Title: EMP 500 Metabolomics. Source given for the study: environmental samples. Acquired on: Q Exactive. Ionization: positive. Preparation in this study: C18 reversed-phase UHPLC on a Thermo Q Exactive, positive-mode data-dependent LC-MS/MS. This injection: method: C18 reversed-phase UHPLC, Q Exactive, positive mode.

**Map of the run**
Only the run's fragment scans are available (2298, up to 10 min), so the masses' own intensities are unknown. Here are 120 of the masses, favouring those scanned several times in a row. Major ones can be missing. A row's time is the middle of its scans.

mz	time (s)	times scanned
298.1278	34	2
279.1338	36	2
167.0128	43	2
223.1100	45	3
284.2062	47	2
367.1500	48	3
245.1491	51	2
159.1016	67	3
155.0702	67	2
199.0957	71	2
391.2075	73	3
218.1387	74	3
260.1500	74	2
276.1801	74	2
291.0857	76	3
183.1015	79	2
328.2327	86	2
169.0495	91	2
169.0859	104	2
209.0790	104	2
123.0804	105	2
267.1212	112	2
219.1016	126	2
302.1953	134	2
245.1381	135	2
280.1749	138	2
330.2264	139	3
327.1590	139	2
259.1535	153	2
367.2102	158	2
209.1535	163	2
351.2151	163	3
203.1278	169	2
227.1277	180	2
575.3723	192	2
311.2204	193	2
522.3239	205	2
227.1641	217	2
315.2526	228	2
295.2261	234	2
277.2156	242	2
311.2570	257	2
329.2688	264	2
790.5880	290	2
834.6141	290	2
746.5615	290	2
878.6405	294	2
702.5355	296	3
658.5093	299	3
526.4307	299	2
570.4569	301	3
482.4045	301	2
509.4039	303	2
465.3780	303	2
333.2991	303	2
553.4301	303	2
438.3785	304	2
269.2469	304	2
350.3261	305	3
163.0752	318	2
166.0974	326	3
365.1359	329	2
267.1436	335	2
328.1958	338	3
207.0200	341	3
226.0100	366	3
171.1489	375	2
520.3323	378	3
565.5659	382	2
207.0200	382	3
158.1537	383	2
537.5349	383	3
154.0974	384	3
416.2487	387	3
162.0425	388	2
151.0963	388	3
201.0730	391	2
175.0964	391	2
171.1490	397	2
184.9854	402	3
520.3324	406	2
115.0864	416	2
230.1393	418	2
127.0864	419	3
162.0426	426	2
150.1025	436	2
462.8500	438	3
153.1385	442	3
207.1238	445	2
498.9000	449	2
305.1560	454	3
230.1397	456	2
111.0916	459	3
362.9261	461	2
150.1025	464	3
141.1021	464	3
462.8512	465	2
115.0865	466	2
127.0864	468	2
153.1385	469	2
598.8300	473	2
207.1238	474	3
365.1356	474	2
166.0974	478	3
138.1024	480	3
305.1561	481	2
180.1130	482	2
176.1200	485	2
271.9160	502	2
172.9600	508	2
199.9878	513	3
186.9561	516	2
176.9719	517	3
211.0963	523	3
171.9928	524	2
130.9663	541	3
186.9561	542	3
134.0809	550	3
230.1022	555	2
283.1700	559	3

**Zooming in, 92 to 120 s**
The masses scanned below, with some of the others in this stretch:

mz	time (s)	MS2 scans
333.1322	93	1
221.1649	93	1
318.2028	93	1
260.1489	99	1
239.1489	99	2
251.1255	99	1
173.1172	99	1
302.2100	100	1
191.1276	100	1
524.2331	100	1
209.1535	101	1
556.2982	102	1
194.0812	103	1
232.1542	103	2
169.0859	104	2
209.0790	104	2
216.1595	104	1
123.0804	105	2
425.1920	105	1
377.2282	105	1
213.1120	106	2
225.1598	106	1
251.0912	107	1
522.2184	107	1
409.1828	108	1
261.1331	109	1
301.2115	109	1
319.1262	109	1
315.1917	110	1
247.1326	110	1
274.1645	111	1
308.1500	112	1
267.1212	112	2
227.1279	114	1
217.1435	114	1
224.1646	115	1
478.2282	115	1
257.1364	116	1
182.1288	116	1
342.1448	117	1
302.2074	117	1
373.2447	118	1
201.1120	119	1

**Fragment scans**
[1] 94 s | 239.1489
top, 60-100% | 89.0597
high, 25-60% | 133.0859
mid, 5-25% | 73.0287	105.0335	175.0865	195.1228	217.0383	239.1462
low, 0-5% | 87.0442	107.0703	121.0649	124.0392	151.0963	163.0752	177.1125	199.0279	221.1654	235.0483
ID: Tentatively pentaethylene glycol, OCCOCCOCCOCCOCCO or a related isomer (C10H22O6, [M+H]+). (p = 0.65). Likely class: Organooxygen compounds.
Fragment ions: 73.0287 C3H5O2+ | 89.0597 C4H9O2+ | 105.0335 C7H5O+ | 133.0859 C6H13O3+ | 195.1228 C8H19O5+ (C2H4O lost) | 239.1462 C10H23O6+ precursor
Ranked candidates for C10H22O6 [M+H]+: pentaethylene glycol, OCCOCCOCCOCCOCCO, p=0.43 | something else, p=0.57

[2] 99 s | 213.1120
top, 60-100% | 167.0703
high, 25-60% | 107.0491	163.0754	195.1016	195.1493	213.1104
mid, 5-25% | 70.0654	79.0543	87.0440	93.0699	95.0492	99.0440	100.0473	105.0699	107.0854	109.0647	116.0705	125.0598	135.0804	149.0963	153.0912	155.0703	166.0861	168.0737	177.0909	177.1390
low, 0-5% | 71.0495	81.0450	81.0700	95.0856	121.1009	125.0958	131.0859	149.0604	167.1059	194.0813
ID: Ion formula C11H17O4+; adduct and structure open. (p = 0.96). Likely class: Phenols. A better scan would help confirm this.
Fragment ions: 71.0495 C4H7O+ | 79.0543 C6H7+ | 81.0700 C6H9+ | 87.0440 C4H7O2+ | 93.0699 C7H9+ | 95.0492 C6H7O+ | 95.0856 C7H11+ | 99.0440 C5H7O2+ | 105.0699 C8H9+ | 107.0491 C7H7O+ | 107.0854 C8H11+ | 109.0647 C7H9O+ | 121.1009 C9H13+ (C2H4O4 lost) | 125.0598 C7H9O2+ (C4H8O2 lost) | 125.0958 C8H13O+ (C3H4O3 lost) | 131.0859 C10H11+ | 135.0804 C9H11O+ (C2H6O3 lost) | 149.0604 C9H9O2+ | 149.0963 C10H13O+ (CH2O2 + H2O lost) | 153.0912 C9H13O2+ (C2H4O2 lost) | 155.0703 C8H11O3+ (C3H6O lost) | 163.0754 C10H11O2+ | 167.0703 C9H11O3+ (C2H6O lost) | 167.1059 C10H15O2+ (CH2O2 lost) | 177.0909 C11H13O2+ (2 H2O lost) | 195.1016 C11H15O3+ (H2O lost) | 213.1104 C11H17O4+ precursor

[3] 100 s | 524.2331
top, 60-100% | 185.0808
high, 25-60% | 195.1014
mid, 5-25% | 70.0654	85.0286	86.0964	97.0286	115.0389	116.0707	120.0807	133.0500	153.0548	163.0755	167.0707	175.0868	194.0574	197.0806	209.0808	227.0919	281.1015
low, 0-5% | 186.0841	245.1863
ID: Ion C22H38NO13+, likely [M+NH4]+ of C22H34O13; structure open. (p = 0.96). Likely class: Organooxygen compounds.
Fragment ions: 85.0286 C4H5O2+ | 97.0286 C5H5O2+ | 115.0389 C5H7O3+ | 133.0500 C5H9O4+ | 153.0548 C8H9O3+ | 163.0755 C10H11O2+ | 167.0707 C9H11O3+ | 185.0808 C9H13O4+ | 195.1014 C11H15O3+ | 197.0806 C10H13O4+ | 209.0808 C11H13O4+ | 227.0919 C11H15O5+ | 281.1015 C14H17O6+

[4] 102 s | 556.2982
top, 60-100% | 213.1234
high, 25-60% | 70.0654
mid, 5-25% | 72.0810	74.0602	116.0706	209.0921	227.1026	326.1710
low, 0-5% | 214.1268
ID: Ion C25H42N5O9+, likely [M+H]+ of C25H41N5O9; structure open. (p = 0.99). Likely class: Polypeptides.
Fragment ions: 70.0654 C4H8N+ | 72.0810 C4H10N+ | 74.0602 C3H8NO+ | 116.0706 C5H10NO2+ | 209.0921 C10H13N2O3+ | 213.1234 C10H17N2O3+ | 227.1026 C10H15N2O4+ | 326.1710 C15H24N3O5+
Ranked candidates for C25H41N5O9 [M+H]+: CC(=O)NC(C(=O)NC(C(=O)NC(C(=O)N1CCCC1C(=O)N1CCCC1C(=O)O)C(C)C)C(C)O)C(C)O (in silico), p=0.20 | something else, p=0.80

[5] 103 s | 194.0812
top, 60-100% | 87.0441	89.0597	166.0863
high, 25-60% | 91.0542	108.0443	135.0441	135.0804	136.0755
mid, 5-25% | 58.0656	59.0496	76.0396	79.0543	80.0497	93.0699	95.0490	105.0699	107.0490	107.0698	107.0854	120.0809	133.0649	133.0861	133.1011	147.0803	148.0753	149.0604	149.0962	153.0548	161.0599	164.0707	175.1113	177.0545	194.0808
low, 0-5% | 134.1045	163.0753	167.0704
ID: Ion formula C10H12NO3+; adduct and structure open. (p = 0.91).
Fragment ions: 58.0656 C3H8N+ | 59.0496 C3H7O+ | 76.0396 C2H6NO2+ | 79.0543 C6H7+ | 80.0497 C5H6N+ | 87.0441 C4H7O2+ | 89.0597 C4H9O2+ | 91.0542 C7H7+ | 93.0699 C7H9+ | 95.0490 C6H7O+ (C4H5NO2 lost) | 105.0699 C8H9+ (C2H3NO3 lost) | 107.0490 C7H7O+ (C3H5NO2 lost) | 107.0854 C8H11+ (C2HNO3 lost) | 108.0443 C6H6NO+ (C4H6O2 lost) | 120.0809 C8H10N+ (C2H2O3 lost) | 133.0649 C9H9O+ (CH3NO2 lost) | 135.0441 C8H7O2+ (C2H5NO lost) | 135.0804 C9H11O+ (CHNO2 lost) | 136.0755 C8H10NO+ (C2H2O2 lost) | 148.0753 C9H10NO+ (CH2O2 lost) | 149.0604 C9H9O2+ (CH3NO lost) | 153.0548 C8H9O3+ (C2H3N lost) | 164.0707 C9H10NO2+ (CH2O lost) | 166.0863 C9H12NO2+ (CO lost) | 167.0704 C9H11O3+ (HCN lost) | 177.0545 C10H9O3+ (NH3 lost) | 194.0808 C10H12NO3+ precursor

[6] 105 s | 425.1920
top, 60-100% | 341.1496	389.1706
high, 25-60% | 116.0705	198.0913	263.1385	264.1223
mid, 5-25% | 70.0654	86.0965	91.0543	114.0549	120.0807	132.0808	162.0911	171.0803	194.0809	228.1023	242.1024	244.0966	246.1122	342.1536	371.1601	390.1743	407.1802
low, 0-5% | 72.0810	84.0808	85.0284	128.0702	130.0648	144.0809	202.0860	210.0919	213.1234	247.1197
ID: Ion C20H29N2O8+, likely [M+H]+ of C20H28N2O8; structure open. (p = 0.96). Likely class: Carboxylic acids and derivatives.
Fragment ions: 70.0654 C4H8N+ | 86.0965 C5H12N+ | 91.0543 C7H7+ | 114.0549 C5H8NO2+ | 116.0705 C5H10NO2+ | 120.0807 C8H10N+ | 132.0808 C9H10N+ | 162.0911 C10H12NO+ | 171.0803 C12H11O+ | 194.0809 C10H12NO3+ | 198.0913 C13H12NO+ | 202.0860 C12H12NO2+ | 210.0919 C14H12NO+ | 228.1023 C14H14NO2+ | 242.1024 C11H16NO5+ | 244.0966 C14H14NO3+ | 246.1122 C14H16NO3+ | 263.1385 C14H19N2O3+ | 264.1223 C14H18NO4+ | 341.1496 C19H21N2O4+ | 371.1601 C20H23N2O5+ (3 H2O lost) | 389.1706 C20H25N2O6+ (2 H2O lost) | 407.1802 C20H27N2O7+ (H2O lost)
Ranked candidates for C20H28N2O8 [M+H]+: O=C(CNC(Cc1ccccc1)C(=O)N1CCCC1C(=O)O)C(O)C(O)C(O)CO (in silico), p=0.13 | O=C(O)C1CCCN1C(=O)C(Cc1ccccc1)NCC1(O)OC(CO)C(O)C1O (in silico), p=0.04 | something else, p=0.83

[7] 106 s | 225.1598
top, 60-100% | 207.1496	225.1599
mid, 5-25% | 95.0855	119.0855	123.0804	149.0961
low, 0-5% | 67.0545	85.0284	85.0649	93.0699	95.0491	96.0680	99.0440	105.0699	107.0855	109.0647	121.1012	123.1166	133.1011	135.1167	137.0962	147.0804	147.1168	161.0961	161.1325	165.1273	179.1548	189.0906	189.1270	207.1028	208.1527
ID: Ion C12H21N2O2+, likely [M+H]+ of C12H20N2O2; structure open. (p = 0.96).
Fragment ions: 85.0649 C5H9O+ | 95.0855 C7H11+ | 99.0440 C5H7O2+ | 105.0699 C8H9+ | 107.0855 C8H11+ | 119.0855 C9H11+ | 121.1012 C9H13+ | 123.0804 C8H11O+ | 123.1166 C9H15+ | 135.1167 C10H15+ (C2H6N2O2 lost) | 147.0804 C10H11O+ | 149.0961 C10H13O+ (C2H8N2O lost) | 161.0961 C11H13O+ | 179.1548 C11H19N2+ (CH2O2 lost) | 207.1496 C12H19N2O+ (H2O lost) | 225.1599 C12H21N2O2+ precursor

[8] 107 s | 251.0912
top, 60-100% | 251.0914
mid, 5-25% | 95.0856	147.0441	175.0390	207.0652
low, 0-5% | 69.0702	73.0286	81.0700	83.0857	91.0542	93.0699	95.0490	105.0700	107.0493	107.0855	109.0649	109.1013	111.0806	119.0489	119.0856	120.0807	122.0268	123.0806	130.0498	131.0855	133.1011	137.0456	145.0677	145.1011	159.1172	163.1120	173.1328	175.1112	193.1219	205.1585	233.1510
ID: Mass differences fit C5H8O4 to 119.0489. Fragments with one fitting formula: 163.1120 C11H15O+, 145.1011 C11H13+, 133.1011 C10H13+, 131.0855 C10H11+, 130.0498 C5H8NO3+, 123.0806 C8H11O+, 120.0807 C8H10N+, 119.0856 C9H11+, 111.0806 C7H11O+, 109.1013 C8H13+, 109.0649 C7H9O+, 107.0855 C8H11+, 107.0493 C7H7O+, 105.0700 C8H9+, 95.0856 C7H11+, 93.0699 C7H9+, 91.0542 C7H7+, 83.0857 C6H11+, 81.0700 C6H9+, 73.0286 C3H5O2+, 69.0702 C5H9+. Often a marker: 120.0807 (phenylalanine immonium), 91.0542 (benzyl or tropylium); isomers are possible. No confident formula. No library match.

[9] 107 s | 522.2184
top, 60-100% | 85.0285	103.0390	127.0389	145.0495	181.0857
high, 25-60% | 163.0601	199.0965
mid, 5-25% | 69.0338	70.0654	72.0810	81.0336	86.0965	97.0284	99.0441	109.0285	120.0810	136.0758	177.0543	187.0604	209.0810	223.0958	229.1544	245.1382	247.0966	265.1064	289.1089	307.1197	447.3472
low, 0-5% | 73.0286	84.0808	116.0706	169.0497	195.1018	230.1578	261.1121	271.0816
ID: Ion formula C22H36NO13+; adduct and structure open. (p = 0.99).
Fragment ions: 69.0338 C4H5O+ | 81.0336 C5H5O+ | 85.0285 C4H5O2+ | 97.0284 C5H5O2+ | 99.0441 C5H7O2+ | 103.0390 C4H7O3+ | 109.0285 C6H5O2+ | 127.0389 C6H7O3+ | 145.0495 C6H9O4+ | 163.0601 C6H11O5+ | 169.0497 C8H9O4+ | 177.0543 C10H9O3+ | 181.0857 C10H13O3+ | 187.0604 C8H11O5+ | 195.1018 C11H15O3+ | 199.0965 C10H15O4+ | 209.0810 C11H13O4+ | 223.0958 C12H15O4+ | 245.1382 C12H21O5+ | 247.0966 C14H15O4+ | 261.1121 C15H17O4+ | 265.1064 C14H17O5+ | 271.0816 C12H15O7+

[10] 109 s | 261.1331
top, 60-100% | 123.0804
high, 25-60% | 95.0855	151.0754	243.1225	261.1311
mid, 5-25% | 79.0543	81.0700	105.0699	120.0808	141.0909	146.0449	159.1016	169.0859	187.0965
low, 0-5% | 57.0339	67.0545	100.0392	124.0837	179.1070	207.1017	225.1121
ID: Ion C12H21O6+, likely [M+H]+ of C12H20O6; structure open. (p = 0.81).
Fragment ions: 79.0543 C6H7+ | 81.0700 C6H9+ | 95.0855 C7H11+ | 105.0699 C8H9+ | 123.0804 C8H11O+ | 141.0909 C8H13O2+ | 151.0754 C9H11O2+ | 159.1016 C8H15O3+ | 169.0859 C9H13O3+ (C3H8O3 lost) | 187.0965 C9H15O4+ (C3H6O2 lost) | 225.1121 C12H17O4+ (2 H2O lost) | 243.1225 C12H19O5+ (H2O lost) | 261.1311 C12H21O6+ precursor

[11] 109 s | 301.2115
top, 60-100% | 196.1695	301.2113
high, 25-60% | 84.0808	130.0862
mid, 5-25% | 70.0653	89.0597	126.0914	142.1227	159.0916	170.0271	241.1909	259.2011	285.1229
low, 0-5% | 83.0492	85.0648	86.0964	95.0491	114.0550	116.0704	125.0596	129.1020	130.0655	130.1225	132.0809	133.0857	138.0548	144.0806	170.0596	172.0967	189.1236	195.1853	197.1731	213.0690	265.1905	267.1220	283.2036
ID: Ion C15H29N2O4+, likely [M+H]+ of C15H28N2O4; structure open. (p = 0.84).
Fragment ions: 70.0653 C4H8N+ | 84.0808 C5H10N+ | 85.0648 C5H9O+ | 86.0964 C5H12N+ | 95.0491 C6H7O+ | 114.0550 C5H8NO2+ | 116.0704 C5H10NO2+ | 126.0914 C7H12NO+ | 129.1020 C6H13N2O+ | 130.0862 C6H12NO2+ | 130.1225 C7H16NO+ | 132.0809 C9H10N+ | 138.0548 C7H8NO2+ | 142.1227 C8H16NO+ | 144.0806 C10H10N+ | 159.0916 C10H11N2+ | 172.0967 C8H14NO3+ | 189.1236 C8H17N2O3+ | 195.1853 C12H23N2+ | 196.1695 C12H22NO+ | 241.1909 C13H25N2O2+ (C2H4O2 lost) | 259.2011 C13H27N2O3+ (C2H2O lost) | 301.2113 C15H29N2O4+ precursor
Ranked candidates for C15H28N2O4 [M+H]+: CCCCCCC(=O)NCCCCC(NC(C)=O)C(=O)O (in silico), p=0.15 | CCCCCCC(=O)NC(CCCCNC(C)=O)C(=O)O (in silico), p=0.03 | something else, p=0.82

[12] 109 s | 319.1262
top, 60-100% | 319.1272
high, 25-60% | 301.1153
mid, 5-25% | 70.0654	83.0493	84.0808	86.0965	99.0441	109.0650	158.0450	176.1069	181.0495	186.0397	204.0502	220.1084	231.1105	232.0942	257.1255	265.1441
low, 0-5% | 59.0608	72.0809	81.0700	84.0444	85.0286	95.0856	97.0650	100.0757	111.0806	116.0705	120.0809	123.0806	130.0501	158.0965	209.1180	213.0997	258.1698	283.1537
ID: Tentative composition C14H20N2NaO5+. (p = 0.59).
Fragment ions: 59.0608 C2H7N2+ | 70.0654 C4H8N+ | 72.0809 C4H10N+ | 81.0700 C6H9+ | 83.0493 C5H7O+ | 84.0444 C4H6NO+ | 84.0808 C5H10N+ | 85.0286 C4H5O2+ | 86.0965 C5H12N+ | 95.0856 C7H11+ | 97.0650 C6H9O+ | 99.0441 C5H7O2+ | 100.0757 C5H10NO+ | 109.0650 C7H9O+ | 111.0806 C7H11O+ | 116.0705 C5H10NO2+ | 120.0809 C8H10N+ | 123.0806 C8H11O+ | 130.0501 C5H8NO3+ | 158.0450 C6H8NO4+ | 158.0965 C11H12N+ | 176.1069 C11H14NO+ | 181.0495 C9H9O4+ | 186.0397 C7H8NO5+ | 204.0502 C8H9N2NaO3+• | 209.1180 C12H17O3+ | 213.0997 C11H14N2NaO+ | 220.1084 C13H16O3+• | 231.1105 C11H16N2NaO2+ (C3H4O3 lost) | 232.0942 C11H15NNaO3+ (C3H5NO2 lost) | 257.1255 C13H18N2NaO2+ (CH2O3 lost) | 301.1153 C14H18N2NaO4+ (H2O lost) | 319.1272 C14H20N2NaO5+ precursor

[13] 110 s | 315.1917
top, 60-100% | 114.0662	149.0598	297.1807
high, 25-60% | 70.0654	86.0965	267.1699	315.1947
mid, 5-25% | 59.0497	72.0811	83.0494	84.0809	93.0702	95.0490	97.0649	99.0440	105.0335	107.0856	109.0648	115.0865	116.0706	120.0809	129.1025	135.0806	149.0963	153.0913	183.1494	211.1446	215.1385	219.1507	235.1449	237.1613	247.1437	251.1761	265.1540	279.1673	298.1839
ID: Tentative composition C15H27N2O5+. Another ion of the same compound would help confirm this. (p = 0.65).
Fragment ions: 59.0497 C3H7O+ | 70.0654 C4H8N+ | 72.0811 C4H10N+ | 83.0494 C5H7O+ | 84.0809 C5H10N+ | 86.0965 C5H12N+ | 93.0702 C7H9+ | 95.0490 C6H7O+ | 97.0649 C6H9O+ | 99.0440 C5H7O2+ | 105.0335 C7H5O+ | 107.0856 C8H11+ | 109.0648 C7H9O+ | 115.0865 C5H11N2O+ | 120.0809 C8H10N+ | 129.1025 C6H13N2O+ | 135.0806 C9H11O+ | 149.0598 C9H9O2+ | 149.0963 C10H13O+ | 153.0913 C9H13O2+ | 183.1494 C10H19N2O+ | 211.1446 C11H19N2O2+ | 215.1385 C10H19N2O3+ | 235.1449 C13H19N2O2+ | 247.1437 C14H19N2O2+ | 251.1761 C14H23N2O2+ (CH2O2 + H2O lost) | 265.1540 C14H21N2O3+ | 267.1699 C14H23N2O3+ (CH4O2 lost) | 297.1807 C15H25N2O4+ (H2O lost) | 315.1947 C15H27N2O5+ precursor

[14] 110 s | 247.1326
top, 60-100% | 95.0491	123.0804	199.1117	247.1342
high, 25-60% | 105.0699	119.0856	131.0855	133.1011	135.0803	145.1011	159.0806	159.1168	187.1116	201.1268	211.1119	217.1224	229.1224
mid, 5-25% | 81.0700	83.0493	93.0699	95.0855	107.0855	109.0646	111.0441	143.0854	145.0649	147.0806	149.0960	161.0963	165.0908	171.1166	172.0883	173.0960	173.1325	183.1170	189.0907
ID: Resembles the [M+H-2H2O]+ spectrum of Dihydroartemisinin (CC1CCC2C(C)C(O)OC3OC4(C)CCC1C32OO4, m/z 249.1485); the precursor differs by -H2. Ion formula C15H19O3+. Treat the relationship as a lead only.
Fragment ions: 81.0700 C6H9+ | 83.0493 C5H7O+ | 93.0699 C7H9+ | 95.0491 C6H7O+ | 95.0855 C7H11+ | 105.0699 C8H9+ | 107.0855 C8H11+ | 109.0646 C7H9O+ | 119.0856 C9H11+ | 123.0804 C8H11O+ | 131.0855 C10H11+ | 133.1011 C10H13+ | 135.0803 C9H11O+ | 143.0854 C11H11+ | 145.0649 C10H9O+ | 145.1011 C11H13+ | 147.0806 C10H11O+ | 149.0960 C10H13O+ (C5H6O2 lost) | 159.0806 C11H11O+ (C4H8O2 lost) | 159.1168 C12H15+ (C3H4O3 lost) | 161.0963 C11H13O+ (C4H6O2 lost) | 171.1166 C13H15+ (C2H4O3 lost) | 173.0960 C12H13O+ (C3H6O2 lost) | 173.1325 C13H17+ (C2H2O3 lost) | 183.1170 C14H15+ (CH2O2 + H2O lost) | 187.1116 C13H15O+ (C2H4O2 lost) | 189.0907 C12H13O2+ (C3H6O lost) | 201.1268 C14H17O+ (CH2O2 lost) | 211.1119 C15H15O+ (2 H2O lost) | 229.1224 C15H17O2+ (H2O lost) | 247.1342 C15H19O3+ precursor

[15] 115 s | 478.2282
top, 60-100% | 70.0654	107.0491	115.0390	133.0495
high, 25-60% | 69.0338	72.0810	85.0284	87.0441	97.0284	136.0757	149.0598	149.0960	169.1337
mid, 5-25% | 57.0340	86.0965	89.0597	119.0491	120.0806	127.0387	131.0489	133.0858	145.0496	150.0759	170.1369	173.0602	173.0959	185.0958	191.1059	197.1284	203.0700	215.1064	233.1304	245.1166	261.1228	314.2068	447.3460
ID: Ion formula C21H36NO11+; adduct and structure open. (p = 1.00). Likely class: Fatty Acyls.
Fragment ions: 57.0340 C3H5O+ | 69.0338 C4H5O+ | 85.0284 C4H5O2+ | 87.0441 C4H7O2+ | 89.0597 C4H9O2+ | 97.0284 C5H5O2+ | 107.0491 C7H7O+ | 115.0390 C5H7O3+ | 119.0491 C8H7O+ | 127.0387 C6H7O3+ | 131.0489 C9H7O+ | 133.0495 C5H9O4+ | 133.0858 C6H13O3+ | 145.0496 C6H9O4+ | 149.0598 C9H9O2+ | 149.0960 C10H13O+ | 150.0759 C5H12NO4+ | 173.0602 C11H9O2+ | 173.0959 C12H13O+ | 185.0958 C13H13O+ | 191.1059 C12H15O2+ | 203.0700 C12H11O3+ | 215.1064 C14H15O2+ | 245.1166 C15H17O3+

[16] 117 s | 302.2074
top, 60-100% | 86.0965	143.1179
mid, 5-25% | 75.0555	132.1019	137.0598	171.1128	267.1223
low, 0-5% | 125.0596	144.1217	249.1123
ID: Level 3: related to the [M+H]+ ion of ValylIsoleucine, CCC(C)C(NC(=O)C(N)C(C)C)C(=O)O, with +C3H5NO (+71.0371 Da). So [M+H]+ of C14H27N3O4. The link is tentative.
Fragment ions: 86.0965 C5H12N+ | 132.1019 C6H14NO2+ | 143.1179 C7H15N2O+

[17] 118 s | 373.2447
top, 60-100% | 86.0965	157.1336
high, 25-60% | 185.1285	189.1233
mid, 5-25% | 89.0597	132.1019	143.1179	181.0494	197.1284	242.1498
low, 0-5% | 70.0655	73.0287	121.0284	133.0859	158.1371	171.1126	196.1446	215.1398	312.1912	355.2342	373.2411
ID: Ion C17H33N4O5+, likely [M+H]+ of C17H32N4O5; structure open. (p = 0.96). Likely class: Polypeptides.
Fragment ions: 86.0965 C5H12N+ | 132.1019 C6H14NO2+ | 143.1179 C7H15N2O+ | 157.1336 C8H17N2O+ | 181.0494 C9H9O4+ | 185.1285 C9H17N2O2+ | 189.1233 C8H17N2O3+ | 196.1446 C10H18N3O+ | 197.1284 C10H17N2O2+ | 242.1498 C11H20N3O3+ | 355.2342 C17H31N4O4+ (H2O lost) | 373.2411 C17H33N4O5+ precursor

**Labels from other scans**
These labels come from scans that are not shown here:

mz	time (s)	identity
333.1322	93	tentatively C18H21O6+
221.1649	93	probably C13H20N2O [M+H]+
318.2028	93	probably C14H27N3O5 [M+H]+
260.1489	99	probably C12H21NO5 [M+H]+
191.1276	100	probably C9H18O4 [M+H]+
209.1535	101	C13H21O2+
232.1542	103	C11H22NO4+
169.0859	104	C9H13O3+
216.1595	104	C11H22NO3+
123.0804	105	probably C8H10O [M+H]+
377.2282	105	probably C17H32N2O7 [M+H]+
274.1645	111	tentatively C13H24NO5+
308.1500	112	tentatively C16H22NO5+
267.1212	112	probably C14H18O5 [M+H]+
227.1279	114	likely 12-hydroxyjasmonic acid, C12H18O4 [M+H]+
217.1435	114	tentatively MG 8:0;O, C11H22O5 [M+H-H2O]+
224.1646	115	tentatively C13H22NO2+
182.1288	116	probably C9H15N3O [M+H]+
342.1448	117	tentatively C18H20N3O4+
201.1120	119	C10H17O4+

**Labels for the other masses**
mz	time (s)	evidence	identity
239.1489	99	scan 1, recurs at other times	tentatively pentaethylene glycol or an isomer, C10H22O6 [M+H]+, usually a lab contaminant (perhaps background, or a peak's tail)
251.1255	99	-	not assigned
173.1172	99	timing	probably [M+H-H2O]+ of the molecule that gives 191.1276 (C9H18O4)
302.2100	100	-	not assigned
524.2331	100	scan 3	probably C22H34O13 [M+NH4]+
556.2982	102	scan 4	probably C25H41N5O9 [M+H]+
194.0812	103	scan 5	C10H12NO3+
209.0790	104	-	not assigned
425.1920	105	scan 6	probably C20H28N2O8 [M+H]+
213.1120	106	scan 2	probably C11H17O4+
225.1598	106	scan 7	probably C12H20N2O2 [M+H]+
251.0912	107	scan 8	not assigned
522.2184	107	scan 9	C22H36NO13+
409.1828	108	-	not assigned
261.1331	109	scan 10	probably C12H20O6 [M+H]+
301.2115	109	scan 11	probably C15H28N2O4 [M+H]+
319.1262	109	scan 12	tentatively C14H20N2NaO5+
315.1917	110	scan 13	tentatively C15H27N2O5+
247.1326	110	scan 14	C15H19O3+
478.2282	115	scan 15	C21H36NO11+
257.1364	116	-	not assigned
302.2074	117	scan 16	probably C14H27N3O4 [M+H]+
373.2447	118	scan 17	probably C17H32N4O5 [M+H]+

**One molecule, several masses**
- At 100 s, 2 masses probably come from one molecule, C9H18O4: 191.1276 [M+H]+ and 173.1172 [M+H-H2O]+.